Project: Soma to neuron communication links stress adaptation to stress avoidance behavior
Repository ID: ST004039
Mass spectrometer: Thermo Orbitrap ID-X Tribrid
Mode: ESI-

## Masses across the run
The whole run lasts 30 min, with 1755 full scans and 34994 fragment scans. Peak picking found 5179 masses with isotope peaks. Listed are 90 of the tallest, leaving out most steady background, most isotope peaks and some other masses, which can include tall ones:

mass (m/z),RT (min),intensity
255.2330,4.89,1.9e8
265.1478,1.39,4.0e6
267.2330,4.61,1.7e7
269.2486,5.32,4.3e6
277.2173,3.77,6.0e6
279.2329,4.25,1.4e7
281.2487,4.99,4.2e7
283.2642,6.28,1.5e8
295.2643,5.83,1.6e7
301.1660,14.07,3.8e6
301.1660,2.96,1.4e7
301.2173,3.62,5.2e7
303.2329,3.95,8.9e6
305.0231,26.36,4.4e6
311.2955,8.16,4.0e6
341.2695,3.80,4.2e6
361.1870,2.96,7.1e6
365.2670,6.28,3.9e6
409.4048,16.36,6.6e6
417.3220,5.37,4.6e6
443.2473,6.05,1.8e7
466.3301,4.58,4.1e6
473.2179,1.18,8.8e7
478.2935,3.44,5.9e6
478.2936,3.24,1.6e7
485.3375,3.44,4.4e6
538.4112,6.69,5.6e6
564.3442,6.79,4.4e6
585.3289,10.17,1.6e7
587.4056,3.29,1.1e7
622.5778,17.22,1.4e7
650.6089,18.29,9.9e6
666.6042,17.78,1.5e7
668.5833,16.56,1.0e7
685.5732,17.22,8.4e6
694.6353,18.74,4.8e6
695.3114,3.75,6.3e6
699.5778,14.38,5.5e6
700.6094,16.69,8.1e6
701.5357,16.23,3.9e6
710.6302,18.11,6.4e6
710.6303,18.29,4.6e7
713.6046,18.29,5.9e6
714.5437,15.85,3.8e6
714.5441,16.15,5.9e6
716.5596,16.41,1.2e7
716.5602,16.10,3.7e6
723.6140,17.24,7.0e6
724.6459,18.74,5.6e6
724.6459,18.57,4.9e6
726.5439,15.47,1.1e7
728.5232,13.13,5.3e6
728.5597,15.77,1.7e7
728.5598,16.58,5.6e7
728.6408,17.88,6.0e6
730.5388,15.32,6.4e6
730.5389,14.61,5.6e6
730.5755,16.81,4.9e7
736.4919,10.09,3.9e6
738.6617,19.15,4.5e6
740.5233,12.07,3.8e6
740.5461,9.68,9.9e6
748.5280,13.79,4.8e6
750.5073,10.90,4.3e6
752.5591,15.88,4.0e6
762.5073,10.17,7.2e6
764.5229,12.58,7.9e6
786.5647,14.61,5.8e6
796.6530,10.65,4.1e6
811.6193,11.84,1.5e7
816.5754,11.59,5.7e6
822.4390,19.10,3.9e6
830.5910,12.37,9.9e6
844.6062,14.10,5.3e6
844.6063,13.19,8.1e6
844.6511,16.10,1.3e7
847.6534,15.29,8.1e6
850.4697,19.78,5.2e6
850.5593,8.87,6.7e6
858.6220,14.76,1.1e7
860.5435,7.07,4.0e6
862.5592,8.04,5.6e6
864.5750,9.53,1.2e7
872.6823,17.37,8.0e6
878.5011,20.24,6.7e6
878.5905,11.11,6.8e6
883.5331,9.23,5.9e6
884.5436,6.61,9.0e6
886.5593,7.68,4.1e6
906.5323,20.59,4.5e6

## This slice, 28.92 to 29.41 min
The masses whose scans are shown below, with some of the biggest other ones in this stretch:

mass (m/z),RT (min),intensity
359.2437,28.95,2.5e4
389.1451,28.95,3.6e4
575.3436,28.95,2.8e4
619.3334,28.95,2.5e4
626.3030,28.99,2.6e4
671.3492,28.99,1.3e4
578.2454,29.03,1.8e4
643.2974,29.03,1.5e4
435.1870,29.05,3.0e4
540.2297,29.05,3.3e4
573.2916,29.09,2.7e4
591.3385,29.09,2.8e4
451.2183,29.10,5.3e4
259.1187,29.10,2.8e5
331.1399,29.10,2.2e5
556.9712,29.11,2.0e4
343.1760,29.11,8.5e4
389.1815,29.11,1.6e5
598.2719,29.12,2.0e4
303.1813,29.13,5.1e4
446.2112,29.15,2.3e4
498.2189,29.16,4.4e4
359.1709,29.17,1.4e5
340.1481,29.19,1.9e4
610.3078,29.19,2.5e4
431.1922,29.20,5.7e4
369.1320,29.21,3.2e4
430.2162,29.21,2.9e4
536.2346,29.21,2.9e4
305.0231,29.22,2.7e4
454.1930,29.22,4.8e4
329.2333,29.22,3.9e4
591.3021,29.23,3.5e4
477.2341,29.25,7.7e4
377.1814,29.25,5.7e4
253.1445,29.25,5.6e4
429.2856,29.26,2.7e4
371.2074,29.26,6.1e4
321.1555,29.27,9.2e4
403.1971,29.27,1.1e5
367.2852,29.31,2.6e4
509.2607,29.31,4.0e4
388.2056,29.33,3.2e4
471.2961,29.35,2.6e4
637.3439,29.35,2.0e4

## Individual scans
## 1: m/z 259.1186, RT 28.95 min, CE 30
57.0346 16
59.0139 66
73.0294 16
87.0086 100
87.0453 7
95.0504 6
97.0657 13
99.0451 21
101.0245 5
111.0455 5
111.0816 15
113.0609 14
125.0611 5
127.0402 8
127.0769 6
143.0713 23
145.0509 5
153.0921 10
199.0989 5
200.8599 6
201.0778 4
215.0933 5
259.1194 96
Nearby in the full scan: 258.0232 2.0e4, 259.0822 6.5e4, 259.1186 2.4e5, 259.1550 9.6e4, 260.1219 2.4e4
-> Ion formula C12H19O6-; adduct and structure open. (p = 1.00).
Peak formulas, by exact mass: 57.0346 C3H5O-; 59.0139 C2H3O2-; 73.0294 C3H5O2-; 87.0086 C3H3O3-; 87.0453 C4H7O2-; 95.0504 C6H7O-; 97.0657 C6H9O-; 99.0451 C5H7O2-; 101.0245 C4H5O3-; 111.0455 C6H7O2-; 111.0816 C7H11O-; 113.0609 C6H9O2-; 125.0611 C7H9O2-; 127.0402 C6H7O3-; 127.0769 C7H11O2-; 143.0713 C7H11O3-; 145.0509 C6H9O4-; 153.0921 C9H13O2-; 201.0778 C9H13O5- (C3H6O lost); 215.0933 C10H15O5- (C2H4O lost); 259.1194 C12H19O6- precursor

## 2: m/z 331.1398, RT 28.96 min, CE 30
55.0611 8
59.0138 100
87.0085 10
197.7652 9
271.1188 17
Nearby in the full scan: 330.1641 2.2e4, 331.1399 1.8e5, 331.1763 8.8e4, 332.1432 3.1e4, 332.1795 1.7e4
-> Ion formula C15H23O8-; adduct and structure open. (p = 0.99).
Peak formulas, by exact mass: 59.0138 C2H3O2-; 87.0085 C3H3O3-; 271.1188 C13H19O6- (C2H4O2 lost)

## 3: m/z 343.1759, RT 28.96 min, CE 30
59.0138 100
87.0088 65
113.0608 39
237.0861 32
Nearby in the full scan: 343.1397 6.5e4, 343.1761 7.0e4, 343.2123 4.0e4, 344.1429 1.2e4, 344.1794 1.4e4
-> Ion formula C17H27O7-; adduct and structure open. (p = 0.95).
Peak formulas, by exact mass: 59.0138 C2H3O2-; 87.0088 C3H3O3-; 113.0608 C6H9O2-

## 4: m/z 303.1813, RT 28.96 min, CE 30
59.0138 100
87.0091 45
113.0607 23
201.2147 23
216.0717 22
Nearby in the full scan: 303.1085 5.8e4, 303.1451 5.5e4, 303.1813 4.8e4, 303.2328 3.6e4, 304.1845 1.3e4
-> Ion formula C15H27O6-; adduct and structure open. (p = 0.93).
Peak formulas, by exact mass: 59.0138 C2H3O2-; 87.0091 C3H3O3-; 113.0607 C6H9O2-

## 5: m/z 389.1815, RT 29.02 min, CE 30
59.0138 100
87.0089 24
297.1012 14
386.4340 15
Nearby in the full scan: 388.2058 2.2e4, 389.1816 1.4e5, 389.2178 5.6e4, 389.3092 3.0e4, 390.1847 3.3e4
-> Ion formula C18H29O9-; adduct and structure open. (p = 0.91).
Peak formulas, by exact mass: 59.0138 C2H3O2-; 87.0089 C3H3O3-

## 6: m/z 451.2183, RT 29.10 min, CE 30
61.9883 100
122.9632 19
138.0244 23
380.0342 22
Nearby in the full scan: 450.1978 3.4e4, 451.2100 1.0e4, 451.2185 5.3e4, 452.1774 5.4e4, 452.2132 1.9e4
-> Best ion formula, uncertain: C20H35O11-. This ion alone may not settle the call. Some main peaks are unassigned, so the spectrum may be mixed.

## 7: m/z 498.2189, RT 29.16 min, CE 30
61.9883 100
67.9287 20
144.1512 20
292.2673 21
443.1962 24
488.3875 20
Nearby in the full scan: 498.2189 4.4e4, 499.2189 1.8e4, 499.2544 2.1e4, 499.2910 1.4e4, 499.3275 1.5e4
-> Candidate ion formulas, none certain: C20H36NO13-, score 0.12.

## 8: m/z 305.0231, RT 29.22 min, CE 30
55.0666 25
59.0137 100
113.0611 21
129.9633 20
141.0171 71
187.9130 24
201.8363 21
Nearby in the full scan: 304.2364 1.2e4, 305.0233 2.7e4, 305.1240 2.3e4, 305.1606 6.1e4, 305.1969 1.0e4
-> Unknown. The spectrum may be mixed.

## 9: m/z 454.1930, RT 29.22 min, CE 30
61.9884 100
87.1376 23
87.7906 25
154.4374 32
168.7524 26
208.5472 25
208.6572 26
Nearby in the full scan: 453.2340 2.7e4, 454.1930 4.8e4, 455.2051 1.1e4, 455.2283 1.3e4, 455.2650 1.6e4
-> Best ion formula, uncertain: C18H32NO12-. This scan alone may not settle the call. Some main peaks are unassigned, so the spectrum may be mixed.

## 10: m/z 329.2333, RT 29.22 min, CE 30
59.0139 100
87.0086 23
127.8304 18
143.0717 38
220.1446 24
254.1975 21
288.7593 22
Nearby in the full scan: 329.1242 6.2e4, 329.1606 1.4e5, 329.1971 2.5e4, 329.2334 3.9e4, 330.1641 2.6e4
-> Best ion formula, uncertain: C18H33O5-. (p = 0.57) The spectrum may be mixed.
Peak formulas, by exact mass: 59.0139 C2H3O2-; 87.0086 C3H3O3-; 143.0717 C7H11O3-

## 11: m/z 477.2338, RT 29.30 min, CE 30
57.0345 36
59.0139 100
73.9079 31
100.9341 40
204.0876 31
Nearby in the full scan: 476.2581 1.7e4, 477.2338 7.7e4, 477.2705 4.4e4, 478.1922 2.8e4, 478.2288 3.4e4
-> Best ion formula, uncertain: C22H37O11-. (p = 0.54).
Peak formulas, by exact mass: 57.0345 C3H5O-; 59.0139 C2H3O2-

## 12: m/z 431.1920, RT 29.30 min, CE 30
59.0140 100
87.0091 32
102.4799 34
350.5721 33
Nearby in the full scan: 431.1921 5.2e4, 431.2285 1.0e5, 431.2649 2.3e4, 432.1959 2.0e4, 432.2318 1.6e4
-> Best ion formula, uncertain: C20H31O10-. This scan alone may not settle the call. (p = 0.84) The spectrum may be mixed.
Peak formulas, by exact mass: 59.0140 C2H3O2-; 87.0091 C3H3O3-

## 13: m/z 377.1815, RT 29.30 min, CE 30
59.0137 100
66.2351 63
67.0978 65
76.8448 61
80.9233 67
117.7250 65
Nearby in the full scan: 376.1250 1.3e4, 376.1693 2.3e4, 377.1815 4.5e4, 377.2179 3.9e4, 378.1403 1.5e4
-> Best ion formula, uncertain: C17H29O9-. This scan alone may not settle the call. Some main peaks are unassigned, so the spectrum may be mixed. The spectrum may be mixed.

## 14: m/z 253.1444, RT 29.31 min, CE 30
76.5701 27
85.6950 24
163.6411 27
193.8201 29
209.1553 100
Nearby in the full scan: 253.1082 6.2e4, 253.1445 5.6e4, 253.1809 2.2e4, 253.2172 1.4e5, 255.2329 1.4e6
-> Ion formula C14H21O4-; adduct and structure open. This scan alone may not settle the call. The spectrum may be mixed.

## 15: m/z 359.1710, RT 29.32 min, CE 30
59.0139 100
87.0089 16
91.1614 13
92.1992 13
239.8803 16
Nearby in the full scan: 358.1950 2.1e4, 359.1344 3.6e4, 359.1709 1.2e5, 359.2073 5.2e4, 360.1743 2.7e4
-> Ion formula C17H27O8-; adduct and structure open. (p = 0.90).
Peak formulas, by exact mass: 59.0139 C2H3O2-; 87.0089 C3H3O3-

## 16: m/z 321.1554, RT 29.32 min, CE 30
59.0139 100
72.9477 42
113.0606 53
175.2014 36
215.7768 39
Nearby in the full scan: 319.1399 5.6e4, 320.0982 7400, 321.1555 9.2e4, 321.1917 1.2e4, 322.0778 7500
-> Best ion formula, uncertain: C14H25O8-. (p = 0.77).
Peak formulas, by exact mass: 59.0139 C2H3O2-; 113.0606 C6H9O2-

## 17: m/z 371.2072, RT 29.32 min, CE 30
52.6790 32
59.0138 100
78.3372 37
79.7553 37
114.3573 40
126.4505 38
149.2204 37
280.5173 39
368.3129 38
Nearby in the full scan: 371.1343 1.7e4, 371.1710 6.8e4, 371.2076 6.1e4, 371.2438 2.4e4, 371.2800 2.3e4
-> Ion formula C19H31O7-; adduct and structure open. This scan alone may not settle the call. Some main peaks are unassigned, so the spectrum may be mixed. The spectrum may be mixed.

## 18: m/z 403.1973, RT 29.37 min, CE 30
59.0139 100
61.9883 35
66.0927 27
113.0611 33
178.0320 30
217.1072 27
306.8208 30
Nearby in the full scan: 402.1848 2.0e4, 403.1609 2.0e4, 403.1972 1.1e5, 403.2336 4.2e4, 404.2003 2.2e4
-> Ion formula C19H31O9-; adduct and structure open. This scan alone may not settle the call.

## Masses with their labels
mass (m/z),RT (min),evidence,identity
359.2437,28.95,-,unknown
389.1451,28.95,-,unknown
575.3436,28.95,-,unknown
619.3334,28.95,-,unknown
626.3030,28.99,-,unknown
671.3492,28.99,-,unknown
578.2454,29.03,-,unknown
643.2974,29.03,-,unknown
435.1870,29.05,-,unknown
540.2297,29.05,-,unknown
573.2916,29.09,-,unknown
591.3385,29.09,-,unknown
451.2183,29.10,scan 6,tentatively C20H35O11- (the spectrum may be mixed)
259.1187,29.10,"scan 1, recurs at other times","C12H19O6- (perhaps background, or a peak's tail)"
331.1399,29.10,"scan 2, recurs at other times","C15H23O8- (perhaps background, or a peak's tail)"
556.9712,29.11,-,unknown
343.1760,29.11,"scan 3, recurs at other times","C17H27O7- (perhaps background, or a peak's tail)"
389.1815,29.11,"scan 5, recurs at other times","C18H29O9- (perhaps background, or a peak's tail)"
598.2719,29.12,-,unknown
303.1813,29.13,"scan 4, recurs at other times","C15H27O6- (perhaps background, or a peak's tail)"
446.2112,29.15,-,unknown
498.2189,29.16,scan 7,unknown
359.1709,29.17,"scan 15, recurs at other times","C17H27O8- (perhaps background, or a peak's tail)"
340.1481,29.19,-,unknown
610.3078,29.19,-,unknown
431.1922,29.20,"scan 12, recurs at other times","tentatively C20H31O10- (the spectrum may be mixed) (perhaps background, or a peak's tail)"
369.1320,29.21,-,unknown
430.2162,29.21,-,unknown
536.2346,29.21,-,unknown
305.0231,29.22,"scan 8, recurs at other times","unknown (perhaps background, or a peak's tail)"
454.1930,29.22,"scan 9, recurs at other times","tentatively C18H32NO12- (the spectrum may be mixed) (perhaps background, or a peak's tail)"
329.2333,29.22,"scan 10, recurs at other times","tentatively C18H33O5- (the spectrum may be mixed) (perhaps background, or a peak's tail)"
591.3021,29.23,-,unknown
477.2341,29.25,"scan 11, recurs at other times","tentatively C22H37O11- (perhaps background, or a peak's tail)"
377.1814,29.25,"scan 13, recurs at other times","tentatively C17H29O9- (the spectrum may be mixed) (perhaps background, or a peak's tail)"
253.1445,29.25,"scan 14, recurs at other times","probably C14H21O4- (the spectrum may be mixed) (perhaps background, or a peak's tail)"
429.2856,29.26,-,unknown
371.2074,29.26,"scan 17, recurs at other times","probably C19H31O7- (the spectrum may be mixed) (perhaps background, or a peak's tail)"
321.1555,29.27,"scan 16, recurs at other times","tentatively C14H25O8- (perhaps background, or a peak's tail)"
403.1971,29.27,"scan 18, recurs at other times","probably C19H31O9- (perhaps background, or a peak's tail)"
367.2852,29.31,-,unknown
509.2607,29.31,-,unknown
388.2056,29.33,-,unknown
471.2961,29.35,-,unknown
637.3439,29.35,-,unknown